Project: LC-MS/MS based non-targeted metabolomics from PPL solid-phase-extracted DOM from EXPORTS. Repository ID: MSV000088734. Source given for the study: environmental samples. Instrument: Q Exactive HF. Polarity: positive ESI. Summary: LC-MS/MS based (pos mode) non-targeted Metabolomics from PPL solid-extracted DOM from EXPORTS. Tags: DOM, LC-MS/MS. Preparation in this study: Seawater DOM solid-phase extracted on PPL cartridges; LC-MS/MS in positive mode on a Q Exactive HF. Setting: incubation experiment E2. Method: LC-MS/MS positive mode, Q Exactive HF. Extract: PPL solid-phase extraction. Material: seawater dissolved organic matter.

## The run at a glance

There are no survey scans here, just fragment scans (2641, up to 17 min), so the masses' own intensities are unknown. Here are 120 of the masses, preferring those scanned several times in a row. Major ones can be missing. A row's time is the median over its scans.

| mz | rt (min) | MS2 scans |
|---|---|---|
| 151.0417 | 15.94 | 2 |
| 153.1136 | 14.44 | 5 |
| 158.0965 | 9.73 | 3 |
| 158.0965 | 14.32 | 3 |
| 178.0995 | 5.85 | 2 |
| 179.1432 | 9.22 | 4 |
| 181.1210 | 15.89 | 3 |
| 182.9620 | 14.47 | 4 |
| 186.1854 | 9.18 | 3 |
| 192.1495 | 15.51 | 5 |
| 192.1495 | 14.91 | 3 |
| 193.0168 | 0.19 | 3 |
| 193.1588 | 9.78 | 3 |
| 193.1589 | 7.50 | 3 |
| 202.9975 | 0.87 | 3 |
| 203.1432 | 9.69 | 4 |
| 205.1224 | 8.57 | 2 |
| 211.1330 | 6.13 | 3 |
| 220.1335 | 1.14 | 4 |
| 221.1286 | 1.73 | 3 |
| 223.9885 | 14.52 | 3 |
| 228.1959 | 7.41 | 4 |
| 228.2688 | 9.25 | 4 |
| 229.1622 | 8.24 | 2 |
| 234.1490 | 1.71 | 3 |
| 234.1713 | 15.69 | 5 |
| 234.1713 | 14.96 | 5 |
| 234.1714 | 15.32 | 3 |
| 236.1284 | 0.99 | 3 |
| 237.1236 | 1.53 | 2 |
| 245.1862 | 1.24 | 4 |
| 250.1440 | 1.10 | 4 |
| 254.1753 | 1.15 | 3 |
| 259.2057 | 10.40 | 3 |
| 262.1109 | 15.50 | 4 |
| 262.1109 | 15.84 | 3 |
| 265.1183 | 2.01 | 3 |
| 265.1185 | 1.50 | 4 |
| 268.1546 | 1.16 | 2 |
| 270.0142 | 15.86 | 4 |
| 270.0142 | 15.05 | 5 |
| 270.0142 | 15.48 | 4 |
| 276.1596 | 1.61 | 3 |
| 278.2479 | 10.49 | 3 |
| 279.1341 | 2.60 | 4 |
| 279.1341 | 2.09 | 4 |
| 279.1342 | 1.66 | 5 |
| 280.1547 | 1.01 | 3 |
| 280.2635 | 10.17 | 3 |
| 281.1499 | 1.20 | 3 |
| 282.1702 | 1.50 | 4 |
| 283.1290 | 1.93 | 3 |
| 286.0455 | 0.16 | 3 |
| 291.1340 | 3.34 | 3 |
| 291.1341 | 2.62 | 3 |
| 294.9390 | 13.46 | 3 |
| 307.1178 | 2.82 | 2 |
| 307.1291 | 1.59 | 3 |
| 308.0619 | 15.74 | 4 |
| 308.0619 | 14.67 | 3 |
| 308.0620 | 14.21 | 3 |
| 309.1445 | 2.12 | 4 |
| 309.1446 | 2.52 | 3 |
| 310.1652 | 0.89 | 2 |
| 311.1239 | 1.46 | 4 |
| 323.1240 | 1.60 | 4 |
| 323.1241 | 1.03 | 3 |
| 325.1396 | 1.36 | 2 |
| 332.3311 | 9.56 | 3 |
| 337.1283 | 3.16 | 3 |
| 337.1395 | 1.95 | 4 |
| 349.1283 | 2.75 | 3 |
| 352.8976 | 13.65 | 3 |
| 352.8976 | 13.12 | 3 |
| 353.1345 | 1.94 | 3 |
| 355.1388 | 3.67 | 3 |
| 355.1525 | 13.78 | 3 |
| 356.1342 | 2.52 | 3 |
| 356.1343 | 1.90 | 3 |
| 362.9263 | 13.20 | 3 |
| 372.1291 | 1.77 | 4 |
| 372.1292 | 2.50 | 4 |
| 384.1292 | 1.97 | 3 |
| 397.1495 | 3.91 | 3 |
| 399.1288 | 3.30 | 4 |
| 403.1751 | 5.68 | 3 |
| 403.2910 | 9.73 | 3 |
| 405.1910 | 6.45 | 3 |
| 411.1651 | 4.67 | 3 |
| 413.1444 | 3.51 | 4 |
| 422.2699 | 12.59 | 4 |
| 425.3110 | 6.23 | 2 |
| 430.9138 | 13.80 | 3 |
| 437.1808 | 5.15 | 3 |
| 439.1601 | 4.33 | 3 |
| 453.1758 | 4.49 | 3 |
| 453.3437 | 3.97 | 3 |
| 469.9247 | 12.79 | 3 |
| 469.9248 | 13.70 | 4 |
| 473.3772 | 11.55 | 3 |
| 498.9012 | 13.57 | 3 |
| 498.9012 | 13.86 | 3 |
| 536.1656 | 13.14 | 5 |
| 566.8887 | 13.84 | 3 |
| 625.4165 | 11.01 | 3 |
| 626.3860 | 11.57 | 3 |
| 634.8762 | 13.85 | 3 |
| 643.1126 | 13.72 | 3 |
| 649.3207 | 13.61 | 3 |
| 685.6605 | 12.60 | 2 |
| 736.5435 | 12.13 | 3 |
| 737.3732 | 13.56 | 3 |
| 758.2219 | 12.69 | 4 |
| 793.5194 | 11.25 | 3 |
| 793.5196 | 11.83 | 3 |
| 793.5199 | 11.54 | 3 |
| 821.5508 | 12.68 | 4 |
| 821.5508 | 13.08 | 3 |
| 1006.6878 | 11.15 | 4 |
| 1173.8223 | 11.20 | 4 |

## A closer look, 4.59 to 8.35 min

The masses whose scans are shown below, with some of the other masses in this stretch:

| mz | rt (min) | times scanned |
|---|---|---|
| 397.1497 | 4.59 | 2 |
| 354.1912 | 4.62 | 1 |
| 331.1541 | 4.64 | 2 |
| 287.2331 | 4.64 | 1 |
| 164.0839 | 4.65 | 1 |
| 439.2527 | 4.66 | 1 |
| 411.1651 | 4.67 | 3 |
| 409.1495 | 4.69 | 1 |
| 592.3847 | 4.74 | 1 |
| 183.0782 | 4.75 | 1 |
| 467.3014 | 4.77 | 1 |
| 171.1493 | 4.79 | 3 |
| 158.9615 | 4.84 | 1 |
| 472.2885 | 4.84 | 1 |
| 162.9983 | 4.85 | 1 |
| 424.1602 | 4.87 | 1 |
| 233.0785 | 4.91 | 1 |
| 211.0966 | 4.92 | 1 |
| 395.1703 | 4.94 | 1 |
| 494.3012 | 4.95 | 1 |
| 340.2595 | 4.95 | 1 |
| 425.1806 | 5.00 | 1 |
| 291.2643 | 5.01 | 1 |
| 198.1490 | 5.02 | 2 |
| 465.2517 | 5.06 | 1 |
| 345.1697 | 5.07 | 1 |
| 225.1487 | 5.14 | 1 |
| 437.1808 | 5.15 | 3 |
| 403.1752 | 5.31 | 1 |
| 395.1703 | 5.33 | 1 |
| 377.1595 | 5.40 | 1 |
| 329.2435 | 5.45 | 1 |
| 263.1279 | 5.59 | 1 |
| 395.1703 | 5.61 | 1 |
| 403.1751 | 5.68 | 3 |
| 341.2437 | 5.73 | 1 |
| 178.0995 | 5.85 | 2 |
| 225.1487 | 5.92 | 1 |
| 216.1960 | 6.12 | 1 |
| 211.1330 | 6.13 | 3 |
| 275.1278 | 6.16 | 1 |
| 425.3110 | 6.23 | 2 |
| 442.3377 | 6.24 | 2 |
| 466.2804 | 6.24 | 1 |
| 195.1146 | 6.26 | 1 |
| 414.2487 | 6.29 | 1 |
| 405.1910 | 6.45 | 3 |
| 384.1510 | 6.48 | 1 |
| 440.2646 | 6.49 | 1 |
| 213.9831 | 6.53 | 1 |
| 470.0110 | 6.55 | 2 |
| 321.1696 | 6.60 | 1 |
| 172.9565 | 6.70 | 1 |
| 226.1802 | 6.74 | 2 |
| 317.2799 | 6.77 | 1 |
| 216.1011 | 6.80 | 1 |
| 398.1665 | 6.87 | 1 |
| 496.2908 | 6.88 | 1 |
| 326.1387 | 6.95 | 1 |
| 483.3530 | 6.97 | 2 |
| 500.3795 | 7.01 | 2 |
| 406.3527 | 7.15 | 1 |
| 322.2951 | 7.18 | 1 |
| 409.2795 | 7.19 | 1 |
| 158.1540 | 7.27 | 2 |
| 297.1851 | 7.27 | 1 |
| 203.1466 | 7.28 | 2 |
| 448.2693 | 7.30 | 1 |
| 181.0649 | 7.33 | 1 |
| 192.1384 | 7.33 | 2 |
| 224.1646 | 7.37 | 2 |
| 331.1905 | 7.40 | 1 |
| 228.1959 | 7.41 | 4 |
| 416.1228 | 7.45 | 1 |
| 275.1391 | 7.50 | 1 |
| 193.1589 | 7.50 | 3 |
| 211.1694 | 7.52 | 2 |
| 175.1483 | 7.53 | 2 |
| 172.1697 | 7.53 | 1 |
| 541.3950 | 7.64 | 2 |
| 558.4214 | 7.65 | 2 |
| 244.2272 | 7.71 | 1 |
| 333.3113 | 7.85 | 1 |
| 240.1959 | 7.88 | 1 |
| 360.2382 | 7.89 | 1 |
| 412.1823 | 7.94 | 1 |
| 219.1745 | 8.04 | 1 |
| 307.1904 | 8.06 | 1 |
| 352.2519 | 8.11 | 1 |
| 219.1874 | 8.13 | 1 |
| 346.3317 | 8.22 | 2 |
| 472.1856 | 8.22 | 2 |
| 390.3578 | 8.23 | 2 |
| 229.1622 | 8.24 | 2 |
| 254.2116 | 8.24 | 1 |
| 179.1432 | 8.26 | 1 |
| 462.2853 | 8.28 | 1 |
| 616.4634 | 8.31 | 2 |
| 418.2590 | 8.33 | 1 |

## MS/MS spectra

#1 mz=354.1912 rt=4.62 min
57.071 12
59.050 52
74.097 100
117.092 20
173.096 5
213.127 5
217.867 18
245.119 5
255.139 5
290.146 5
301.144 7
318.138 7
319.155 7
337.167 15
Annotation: The ion is C18H28NO6+. Estimated probability 0.97.
Fragment ions: 319.155 = C18H23O5+; 301.144 = C18H21O4+; 255.139 = C17H19O2+; 245.119 = C15H17O3+; 173.096 = C12H13O+; 117.092 = C6H13O2+; 59.050 = C3H7O+; 57.071 = C4H9+

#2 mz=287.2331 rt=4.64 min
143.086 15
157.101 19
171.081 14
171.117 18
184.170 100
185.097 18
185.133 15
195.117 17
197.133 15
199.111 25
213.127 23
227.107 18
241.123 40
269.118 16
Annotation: [M+H]+ of C15H30N2O3; a weak lead is carboxymethyl-dimethyl-[3-(octanoylamino)propyl]azanium, CCCCCCCC(=O)NCCC[N+](C)(C)CC(=O)[O-] or something close to it. Some main peaks are unassigned, so the spectrum may be mixed.

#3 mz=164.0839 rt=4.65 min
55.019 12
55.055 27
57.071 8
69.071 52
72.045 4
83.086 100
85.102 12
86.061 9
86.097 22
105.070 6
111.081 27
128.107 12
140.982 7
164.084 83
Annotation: Precursor loses HCl to 128.107. Small ions: 128.107 C7H14NO+, 111.081 C7H11O+, 105.070 C8H9+, 86.097 C5H12N+, 86.061 C4H8NO+, 85.102 C6H13+, 83.086 C6H11+, 69.071 C5H9+. Commonly read as 86.097 (leucine or isoleucine immonium), though other structures fit.

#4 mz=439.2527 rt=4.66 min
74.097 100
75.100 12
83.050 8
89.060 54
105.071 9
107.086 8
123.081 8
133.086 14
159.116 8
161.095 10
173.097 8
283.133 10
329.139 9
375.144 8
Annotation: Small ions: 133.086 C6H13O3+, 123.081 C8H11O+, 107.086 C8H11+, 105.071 C8H9+, 89.060 C4H9O2+, 83.050 C5H7O+, 74.097 C4H12N+. Commonly read as 89.060 (polyethylene glycol unit), though other structures fit.

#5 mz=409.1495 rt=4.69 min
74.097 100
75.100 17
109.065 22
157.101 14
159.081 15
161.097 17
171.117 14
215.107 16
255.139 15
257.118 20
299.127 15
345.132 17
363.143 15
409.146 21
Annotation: Likely formula C20H24O9 ([M+H]+, ion C20H25O9+). Estimated probability 0.92.
Fragment ions: 257.118 = C16H17O3+; 255.139 = C17H19O2+; 215.107 = C14H15O2+; 171.117 = C13H15+; 161.097 = C11H13O+; 159.081 = C11H11O+; 157.101 = C12H13+; 109.065 = C7H9O+
Ranked candidates for C20H24O9 [M+H]+: Eurycomanone, C=C1C(O)C2(O)OCC34C(CC5C(C)=CC(=O)C(O)C5(C)C23)OC(=O)C(O)C14O: 0.20; CC1=CC(=O)C(O)C2(C)C1CC1OC(=O)C(O)C3(O)C(C)C4(O)C(=O)OCC13C42: 0.11; CC1C(=O)OC2C(O)C34C5CC(C(C)(C)C)C36CC(=O)OC6OC4(C(=O)O5)C12O: 0.07; CC1C(=O)OC2CC34C5OC(=O)C3(OC3OC(=O)C(O)C34C(C(C)(C)C)C5O)C21: 0.04; other: 0.58

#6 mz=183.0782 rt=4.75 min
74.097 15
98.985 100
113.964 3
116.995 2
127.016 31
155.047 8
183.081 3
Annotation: C6H15O4P, seen as [M+H]+; assigned to Triethyl phosphate, CCOP(=O)(OCC)OCC. Estimated probability 0.96. Likely class: Organic phosphoric acids and derivatives.
Fragment ions: 183.081 = C6H16O4P+ (precursor); 155.047 = C4H12O4P+; 127.016 = C2H8O4P+; 98.985 = H4O4P+
Ranked candidates for C6H15O4P [M+H]+: Triethyl phosphate, CCOP(=O)(OCC)OCC: 0.96; other: 0.04

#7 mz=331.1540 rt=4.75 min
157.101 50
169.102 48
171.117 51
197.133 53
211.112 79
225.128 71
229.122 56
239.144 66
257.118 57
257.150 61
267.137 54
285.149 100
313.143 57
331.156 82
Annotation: The ion is C19H23O5+. Estimated probability 1.00.
Fragment ions: 331.156 = C19H23O5+ (precursor); 285.149 = C18H21O3+; 257.118 = C16H17O3+; 239.144 = C17H19O+; 225.128 = C16H17O+; 211.112 = C15H15O+; 197.133 = C15H17+; 171.117 = C13H15+; 169.102 = C13H13+; 157.101 = C12H13+

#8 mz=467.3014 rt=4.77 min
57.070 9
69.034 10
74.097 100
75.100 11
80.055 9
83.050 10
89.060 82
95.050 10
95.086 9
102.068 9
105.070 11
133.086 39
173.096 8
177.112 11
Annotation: Small ions: 133.086 C6H13O3+, 105.070 C8H9+, 95.086 C7H11+, 95.050 C6H7O+, 89.060 C4H9O2+, 83.050 C5H7O+, 74.097 C4H12N+, 69.034 C4H5O+, 57.070 C4H9+. Commonly read as 133.086 (polyethylene glycol unit), 89.060 (polyethylene glycol unit), though other structures fit.

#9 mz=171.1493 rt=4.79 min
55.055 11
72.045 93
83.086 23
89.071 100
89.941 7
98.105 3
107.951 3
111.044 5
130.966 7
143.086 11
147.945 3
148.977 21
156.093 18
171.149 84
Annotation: [M+H]+ of C9H18N2O; best candidate, uncertain: 3-Cyclohexyl-1,1-dimethylurea, CN(C)C(=O)NC1CCCCC1. Estimated probability 0.54.
Fragment ions: 171.149 = C9H19N2O+ (precursor); 89.071 = C3H9N2O+; 83.086 = C6H11+; 72.045 = C3H6NO+; 55.055 = C4H7+
Ranked candidates for C9H18N2O [M+H]+: 3-Cyclohexyl-1,1-dimethylurea, CN(C)C(=O)NC1CCCCC1: 0.54; other: 0.46

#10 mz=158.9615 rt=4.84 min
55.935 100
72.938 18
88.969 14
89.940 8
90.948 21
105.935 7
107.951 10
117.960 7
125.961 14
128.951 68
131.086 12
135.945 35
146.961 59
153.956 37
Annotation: Reads as salt cluster ion. Estimated probability 0.80.

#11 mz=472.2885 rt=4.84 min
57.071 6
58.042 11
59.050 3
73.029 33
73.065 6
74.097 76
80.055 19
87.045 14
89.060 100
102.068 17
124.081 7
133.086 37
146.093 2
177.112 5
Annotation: Small ions: 133.086 C6H13O3+, 89.060 C4H9O2+, 87.045 C4H7O2+, 74.097 C4H12N+, 73.065 C4H9O+, 73.029 C3H5O2+, 57.071 C4H9+. Commonly read as 133.086 (polyethylene glycol unit), 89.060 (polyethylene glycol unit), though other structures fit. Ranked ion formulas (unconfirmed): C22H43NNaO8+, score 0.14.

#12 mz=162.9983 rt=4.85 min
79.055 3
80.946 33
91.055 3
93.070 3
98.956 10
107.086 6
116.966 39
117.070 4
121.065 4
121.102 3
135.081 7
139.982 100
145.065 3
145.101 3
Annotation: Reads as inorganic or metal-containing ion. This scan alone may not settle the call. Estimated probability 0.78.

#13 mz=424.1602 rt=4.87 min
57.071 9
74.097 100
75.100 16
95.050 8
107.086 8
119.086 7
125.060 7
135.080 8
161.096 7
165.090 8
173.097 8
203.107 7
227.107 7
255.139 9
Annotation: Tentative composition C20H26NO9+. The call may need more than this one scan. Estimated probability 0.63.
Fragment ions: 255.139 = C17H19O2+; 227.107 = C15H15O2+; 203.107 = C13H15O2+; 173.097 = C12H13O+; 161.096 = C11H13O+; 135.080 = C9H11O+; 125.060 = C7H9O2+; 119.086 = C9H11+; 107.086 = C8H11+; 95.050 = C6H7O+; 57.071 = C4H9+

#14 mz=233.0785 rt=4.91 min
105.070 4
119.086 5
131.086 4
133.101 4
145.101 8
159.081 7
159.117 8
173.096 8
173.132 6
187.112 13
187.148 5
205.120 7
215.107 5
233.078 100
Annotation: Likely formula C11H14O4 ([M+Na]+, ion C11H14NaO4+).

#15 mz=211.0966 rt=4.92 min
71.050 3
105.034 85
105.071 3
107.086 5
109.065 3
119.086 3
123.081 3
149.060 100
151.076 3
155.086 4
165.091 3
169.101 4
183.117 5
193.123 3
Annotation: Comes out with scan 14, and together they fit one molecule, C11H14O4, as [M+Na]+ there and [M+H]+ here. So this ion is probably C11H15O4+.
Fragment ions: 149.060 = C9H9O2+; 107.086 = C8H11+; 105.034 = C7H5O+
Ranked candidates for C11H14O4 [M+H]+: 2-(2-Hydroxyethoxy)ethyl benzoate, O=C(OCCOCCO)c1ccccc1: 0.37; other: 0.63

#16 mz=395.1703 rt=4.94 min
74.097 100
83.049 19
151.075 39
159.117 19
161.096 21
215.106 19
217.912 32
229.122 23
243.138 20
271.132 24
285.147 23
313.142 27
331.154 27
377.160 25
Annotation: Likely formula C20H26O8 ([M+H]+, ion C20H27O8+). Estimated probability 0.89.
Fragment ions: 377.160 = C20H25O7+; 243.138 = C16H19O2+; 161.096 = C11H13O+; 159.117 = C12H15+; 151.075 = C9H11O2+; 83.049 = C5H7O+

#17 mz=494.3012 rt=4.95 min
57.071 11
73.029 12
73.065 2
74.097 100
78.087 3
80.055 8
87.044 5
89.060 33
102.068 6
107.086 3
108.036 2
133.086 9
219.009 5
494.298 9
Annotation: Ranked ion formulas (unconfirmed): C29H40N3O4+, score 0.58. If right, neutral C29H39N3O4, [M+H]+. Under C29H40N3O4+: peaks explained: 87.044 C4H7O2+, 74.097 C4H12N+, 73.029 C3H5O2+, 57.071 C4H9+.

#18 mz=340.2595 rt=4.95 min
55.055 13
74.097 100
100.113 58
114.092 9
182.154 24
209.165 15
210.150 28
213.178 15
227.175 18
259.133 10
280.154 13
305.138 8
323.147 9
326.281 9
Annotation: Tentative composition C18H34N3O3+. Estimated probability 0.61.
Fragment ions: 210.150 = C12H20NO2+; 182.154 = C11H20NO+; 114.092 = C6H12NO+; 100.113 = C6H14N+; 74.097 = C4H12N+; 55.055 = C4H7+
Ranked candidates for C18H33N3O3 [M+H]+: O=C1CCCCCNC(=O)CCCCCNC(=O)CCCCCN1: 0.12; O=C1CCCCCNC(=O)CCCCC(=O)NCCCCCCN1 (in silico): 0.09; other: 0.79

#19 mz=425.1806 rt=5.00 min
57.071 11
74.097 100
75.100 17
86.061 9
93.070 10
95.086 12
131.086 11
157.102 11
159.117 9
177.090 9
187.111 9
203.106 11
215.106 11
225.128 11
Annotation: Tentative composition C21H29O9+. Some main peaks are unassigned, so the spectrum may be mixed.

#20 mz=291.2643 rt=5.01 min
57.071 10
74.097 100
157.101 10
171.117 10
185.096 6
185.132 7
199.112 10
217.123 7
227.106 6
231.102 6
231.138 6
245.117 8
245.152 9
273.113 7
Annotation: Small ions: 74.097 C4H12N+.

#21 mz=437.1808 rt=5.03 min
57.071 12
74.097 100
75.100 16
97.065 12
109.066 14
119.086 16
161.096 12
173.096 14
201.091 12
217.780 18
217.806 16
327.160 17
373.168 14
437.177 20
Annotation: Tentative composition C22H29O9+.

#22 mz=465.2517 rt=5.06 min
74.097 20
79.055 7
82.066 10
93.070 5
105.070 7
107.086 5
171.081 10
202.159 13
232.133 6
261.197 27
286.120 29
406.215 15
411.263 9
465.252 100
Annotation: Small ions: 171.081 C12H11O+, 107.086 C8H11+, 105.070 C8H9+, 93.070 C7H9+, 82.066 C5H8N+, 79.055 C6H7+, 74.097 C4H12N+.

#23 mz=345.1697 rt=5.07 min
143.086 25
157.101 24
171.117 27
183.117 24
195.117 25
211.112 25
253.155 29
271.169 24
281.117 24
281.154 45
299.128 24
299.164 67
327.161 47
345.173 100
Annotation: The ion is C20H25O5+. Estimated probability 1.00.
Fragment ions: 345.173 = C20H25O5+ (precursor); 327.161 = C20H23O4+; 281.154 = C19H21O2+; 281.117 = C18H17O3+; 271.169 = C18H23O2+; 211.112 = C15H15O+; 195.117 = C15H15+; 183.117 = C14H15+; 171.117 = C13H15+; 157.101 = C12H13+; 143.086 = C11H11+

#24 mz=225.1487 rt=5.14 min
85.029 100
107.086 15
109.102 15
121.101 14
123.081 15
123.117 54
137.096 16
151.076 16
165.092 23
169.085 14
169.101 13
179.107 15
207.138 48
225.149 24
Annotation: Likely formula C13H20O3 ([M+H]+, ion C13H21O3+). Estimated probability 0.90.
Fragment ions: 225.149 = C13H21O3+ (precursor); 179.107 = C11H15O2+; 165.092 = C10H13O2+; 151.076 = C9H11O2+; 137.096 = C9H13O+; 123.117 = C9H15+; 123.081 = C8H11O+; 121.101 = C9H13+; 109.102 = C8H13+; 107.086 = C8H11+; 85.029 = C4H5O2+

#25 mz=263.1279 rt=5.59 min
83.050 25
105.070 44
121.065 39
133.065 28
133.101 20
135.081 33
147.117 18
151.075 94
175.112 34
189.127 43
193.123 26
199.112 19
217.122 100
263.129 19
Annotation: The ion is C15H19O4+. Estimated probability 1.00.
Fragment ions: 263.129 = C15H19O4+ (precursor); 217.122 = C14H17O2+; 199.112 = C14H15O+; 193.123 = C12H17O2+; 189.127 = C13H17O+; 175.112 = C12H15O+; 151.075 = C9H11O2+; 147.117 = C11H15+; 135.081 = C9H11O+; 133.101 = C10H13+; 133.065 = C9H9O+; 121.065 = C8H9O+; 105.070 = C8H9+; 83.050 = C5H7O+

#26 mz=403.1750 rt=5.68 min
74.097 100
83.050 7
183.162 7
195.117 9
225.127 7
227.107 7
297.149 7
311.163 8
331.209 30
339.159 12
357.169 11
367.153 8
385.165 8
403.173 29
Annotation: Likely formula C22H26O7 ([M+H]+, ion C22H27O7+). Some main peaks are unassigned, so the spectrum may be mixed.

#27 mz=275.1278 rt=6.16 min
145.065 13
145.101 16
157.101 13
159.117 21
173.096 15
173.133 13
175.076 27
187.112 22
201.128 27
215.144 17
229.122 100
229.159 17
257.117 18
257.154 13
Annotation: The ion is C16H19O4+. Estimated probability 0.99.
Fragment ions: 201.128 = C14H17O+; 187.112 = C13H15O+; 175.076 = C11H11O2+; 173.133 = C13H17+; 173.096 = C12H13O+; 159.117 = C12H15+; 157.101 = C12H13+; 145.101 = C11H13+; 145.065 = C10H9O+

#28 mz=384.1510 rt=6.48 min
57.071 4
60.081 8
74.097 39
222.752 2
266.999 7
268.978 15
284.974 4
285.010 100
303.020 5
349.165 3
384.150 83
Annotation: Reads as siloxane background ion. Estimated probability 0.95.

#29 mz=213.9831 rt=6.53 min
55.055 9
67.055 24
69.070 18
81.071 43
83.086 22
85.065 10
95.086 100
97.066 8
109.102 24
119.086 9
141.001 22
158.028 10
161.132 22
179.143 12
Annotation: Reads as iron adduct ion (FeC6H9N3Cl+). Estimated probability 0.67.

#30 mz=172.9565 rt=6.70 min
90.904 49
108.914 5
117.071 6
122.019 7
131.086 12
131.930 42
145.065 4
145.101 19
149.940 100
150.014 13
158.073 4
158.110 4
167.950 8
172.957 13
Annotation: Reads as inorganic or metal-containing ion. Estimated probability 0.80.

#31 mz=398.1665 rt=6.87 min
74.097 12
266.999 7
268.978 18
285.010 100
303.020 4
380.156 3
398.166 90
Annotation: Reads as siloxane background ion. Estimated probability 0.95.

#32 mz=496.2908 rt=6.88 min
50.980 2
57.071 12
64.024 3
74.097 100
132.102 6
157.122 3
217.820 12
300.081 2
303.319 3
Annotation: Tentative composition C26H42NO8+. Another ion of the same compound would help confirm this. Estimated probability 0.77.
Fragment ions: 132.102 = C6H14NO2+; 74.097 = C4H12N+; 57.071 = C4H9+

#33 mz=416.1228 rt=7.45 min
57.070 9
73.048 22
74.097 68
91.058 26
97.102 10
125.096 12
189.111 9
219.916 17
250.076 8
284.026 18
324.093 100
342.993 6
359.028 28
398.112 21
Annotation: Small ions: 125.096 C8H13O+, 97.102 C7H13+, 74.097 C4H12N+, 57.070 C4H9+.

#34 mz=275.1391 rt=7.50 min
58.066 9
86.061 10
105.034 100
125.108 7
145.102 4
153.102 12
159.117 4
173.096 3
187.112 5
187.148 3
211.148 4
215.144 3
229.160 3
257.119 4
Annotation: Tentative composition C15H19N2O3+. Another ion of the same compound would help confirm this. Estimated probability 0.54.
Fragment ions: 187.112 = C13H15O+; 159.117 = C12H15+; 153.102 = C8H13N2O+; 125.108 = C7H13N2+; 105.034 = C7H5O+; 86.061 = C4H8NO+; 58.066 = C3H8N+

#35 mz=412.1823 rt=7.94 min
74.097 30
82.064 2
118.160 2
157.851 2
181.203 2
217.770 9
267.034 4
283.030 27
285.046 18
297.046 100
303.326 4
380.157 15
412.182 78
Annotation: Precursor loses CH4O to 380.157. Small ions: 74.097 C4H12N+.

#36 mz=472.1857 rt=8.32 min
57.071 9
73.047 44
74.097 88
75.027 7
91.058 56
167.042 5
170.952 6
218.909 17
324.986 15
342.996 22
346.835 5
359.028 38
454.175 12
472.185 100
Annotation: Reads as metal adduct ion. Estimated probability 0.95.

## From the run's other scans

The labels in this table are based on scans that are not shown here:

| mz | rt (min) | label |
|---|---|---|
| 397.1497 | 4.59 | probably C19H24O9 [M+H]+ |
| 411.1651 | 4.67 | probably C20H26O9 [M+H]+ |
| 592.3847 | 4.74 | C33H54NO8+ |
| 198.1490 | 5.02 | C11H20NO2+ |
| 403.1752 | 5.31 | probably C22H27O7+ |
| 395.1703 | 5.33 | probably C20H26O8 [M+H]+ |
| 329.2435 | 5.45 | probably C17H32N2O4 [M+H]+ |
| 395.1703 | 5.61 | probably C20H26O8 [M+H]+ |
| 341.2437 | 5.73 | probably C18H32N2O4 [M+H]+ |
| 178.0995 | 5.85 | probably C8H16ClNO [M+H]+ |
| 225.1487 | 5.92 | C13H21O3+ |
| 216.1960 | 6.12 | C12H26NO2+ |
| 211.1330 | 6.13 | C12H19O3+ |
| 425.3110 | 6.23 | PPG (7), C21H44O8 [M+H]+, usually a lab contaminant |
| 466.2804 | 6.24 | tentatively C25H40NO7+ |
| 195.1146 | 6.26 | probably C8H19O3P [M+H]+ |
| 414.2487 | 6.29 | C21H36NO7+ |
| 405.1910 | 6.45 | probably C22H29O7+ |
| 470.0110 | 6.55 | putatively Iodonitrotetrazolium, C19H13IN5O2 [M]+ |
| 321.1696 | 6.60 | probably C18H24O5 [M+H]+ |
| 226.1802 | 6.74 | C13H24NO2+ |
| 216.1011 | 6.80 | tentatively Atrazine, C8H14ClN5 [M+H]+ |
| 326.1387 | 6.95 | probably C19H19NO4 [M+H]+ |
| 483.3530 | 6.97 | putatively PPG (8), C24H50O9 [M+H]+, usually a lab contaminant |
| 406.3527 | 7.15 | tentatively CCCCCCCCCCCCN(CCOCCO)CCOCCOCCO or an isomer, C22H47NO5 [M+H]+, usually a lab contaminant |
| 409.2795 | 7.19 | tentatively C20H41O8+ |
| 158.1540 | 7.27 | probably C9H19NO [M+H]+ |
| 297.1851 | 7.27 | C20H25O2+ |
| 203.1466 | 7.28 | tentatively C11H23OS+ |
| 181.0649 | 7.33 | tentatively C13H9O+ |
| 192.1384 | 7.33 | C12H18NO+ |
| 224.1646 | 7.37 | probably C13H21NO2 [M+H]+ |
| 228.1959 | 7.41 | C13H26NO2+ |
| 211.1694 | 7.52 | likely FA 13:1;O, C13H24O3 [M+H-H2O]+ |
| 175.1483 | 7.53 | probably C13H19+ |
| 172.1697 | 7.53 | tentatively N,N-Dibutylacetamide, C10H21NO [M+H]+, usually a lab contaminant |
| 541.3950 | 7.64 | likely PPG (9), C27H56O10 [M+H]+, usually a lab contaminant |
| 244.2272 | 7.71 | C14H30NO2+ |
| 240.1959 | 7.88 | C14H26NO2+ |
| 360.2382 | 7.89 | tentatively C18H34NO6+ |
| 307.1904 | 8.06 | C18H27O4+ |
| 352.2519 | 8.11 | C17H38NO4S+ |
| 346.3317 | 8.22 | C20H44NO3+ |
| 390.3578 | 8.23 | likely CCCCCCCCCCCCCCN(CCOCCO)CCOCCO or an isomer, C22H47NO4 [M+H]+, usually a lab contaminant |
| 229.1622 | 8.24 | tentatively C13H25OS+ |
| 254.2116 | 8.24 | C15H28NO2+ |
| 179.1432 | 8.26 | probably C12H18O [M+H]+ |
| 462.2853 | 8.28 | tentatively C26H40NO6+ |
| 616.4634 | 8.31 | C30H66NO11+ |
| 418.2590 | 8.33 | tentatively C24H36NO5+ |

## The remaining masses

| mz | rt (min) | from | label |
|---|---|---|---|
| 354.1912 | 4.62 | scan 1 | C18H28NO6+ |
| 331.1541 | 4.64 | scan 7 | C19H23O5+ |
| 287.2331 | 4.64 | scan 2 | tentatively carboxymethyl-dimethyl-[3-(octanoylamino)propyl]azanium or an isomer, C15H30N2O3 [M+H]+ (the spectrum may be mixed), usually a lab contaminant |
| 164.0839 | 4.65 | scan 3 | unknown |
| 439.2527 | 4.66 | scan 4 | unknown |
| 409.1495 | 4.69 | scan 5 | probably C20H24O9 [M+H]+ |
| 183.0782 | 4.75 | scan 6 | Triethyl phosphate, C6H15O4P [M+H]+, usually a lab contaminant |
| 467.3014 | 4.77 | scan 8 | unknown |
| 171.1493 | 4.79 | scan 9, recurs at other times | tentatively 3-Cyclohexyl-1,1-dimethylurea, C9H18N2O [M+H]+ (perhaps background, or a peak's tail) |
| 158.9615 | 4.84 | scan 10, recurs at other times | probably a salt cluster ion (perhaps background, or a peak's tail) |
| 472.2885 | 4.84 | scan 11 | unknown |
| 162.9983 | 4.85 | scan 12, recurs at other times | probably an inorganic or metal-containing ion (perhaps background, or a peak's tail) |
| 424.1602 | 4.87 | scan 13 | tentatively C20H26NO9+ |
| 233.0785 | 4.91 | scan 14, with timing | probably [M+Na]+ of the molecule that gives 211.0966 (C11H14O4) |
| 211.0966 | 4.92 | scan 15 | probably C11H14O4 [M+H]+ |
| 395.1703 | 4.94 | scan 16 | probably C20H26O8 [M+H]+ |
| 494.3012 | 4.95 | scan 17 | unknown |
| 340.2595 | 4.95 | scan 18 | tentatively C18H34N3O3+ |
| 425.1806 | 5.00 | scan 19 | tentatively C21H29O9+ (the spectrum may be mixed) |
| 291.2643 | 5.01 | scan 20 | unknown |
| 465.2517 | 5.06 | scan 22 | unknown |
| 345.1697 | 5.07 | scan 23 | C20H25O5+ |
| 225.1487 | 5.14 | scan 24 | probably C13H20O3 [M+H]+ |
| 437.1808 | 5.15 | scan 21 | tentatively C22H29O9+ |
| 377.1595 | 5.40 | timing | probably [M+H-H2O]+ of the molecule that gives 395.1703 (C20H26O8) |
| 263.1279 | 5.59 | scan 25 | C15H19O4+ |
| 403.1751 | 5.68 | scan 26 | probably C22H26O7 [M+H]+ (the spectrum may be mixed) |
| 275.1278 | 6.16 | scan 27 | C16H19O4+ |
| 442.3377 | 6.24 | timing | probably [M+NH4]+ of the molecule that gives 425.3110 (PPG (7)), usually a lab contaminant |
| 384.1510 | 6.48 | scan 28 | probably a siloxane background ion |
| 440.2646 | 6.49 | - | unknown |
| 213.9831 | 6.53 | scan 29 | probably an iron adduct ion |
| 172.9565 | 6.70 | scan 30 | probably an inorganic or metal-containing ion |
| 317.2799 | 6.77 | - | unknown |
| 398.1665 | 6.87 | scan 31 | probably a siloxane background ion |
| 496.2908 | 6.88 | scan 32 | tentatively C26H42NO8+ |
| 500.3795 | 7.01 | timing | probably [M+NH4]+ of the molecule that gives 483.3530 (putatively PPG (8)), usually a lab contaminant |
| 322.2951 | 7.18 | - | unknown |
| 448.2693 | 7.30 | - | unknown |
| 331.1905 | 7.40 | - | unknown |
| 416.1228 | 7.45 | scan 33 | unknown |
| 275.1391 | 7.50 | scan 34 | tentatively C15H19N2O3+ |
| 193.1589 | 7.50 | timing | probably [M+H-2H2O]+ of the molecule that gives 211.1694 (likely FA 13:1;O) |
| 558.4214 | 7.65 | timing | probably [M+NH4]+ of the molecule that gives 541.3950 (likely PPG (9)), usually a lab contaminant |
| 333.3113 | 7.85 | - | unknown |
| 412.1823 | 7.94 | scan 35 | unknown |
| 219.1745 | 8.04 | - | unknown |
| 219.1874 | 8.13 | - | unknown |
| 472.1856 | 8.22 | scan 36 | probably a metal adduct ion |

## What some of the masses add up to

- At 4.92 min, 2 masses probably come from one molecule, C11H14O4: 211.0966 [M+H]+ and 233.0785 [M+Na]+.
- At 5.33 min, 2 masses probably come from one molecule, C20H26O8: 395.1703 [M+H]+ and 377.1595 [M+H-H2O]+.
- At 6.23 min, 2 masses probably come from one molecule, PPG (7) (C21H44O8), usually a lab contaminant: 425.3110 [M+H]+ and 442.3377 [M+NH4]+.
- At 6.97 min, 2 masses probably come from one molecule, putatively PPG (8) (C24H50O9), usually a lab contaminant: 483.3530 [M+H]+ and 500.3795 [M+NH4]+.
- At 7.52 min, 2 masses probably come from one molecule, likely FA 13:1;O (C13H24O3): 211.1694 [M+H-H2O]+ and 193.1589 [M+H-2H2O]+.
- At 7.64 min, 2 masses probably come from one molecule, likely PPG (9) (C27H56O10), usually a lab contaminant: 541.3950 [M+H]+ and 558.4214 [M+NH4]+.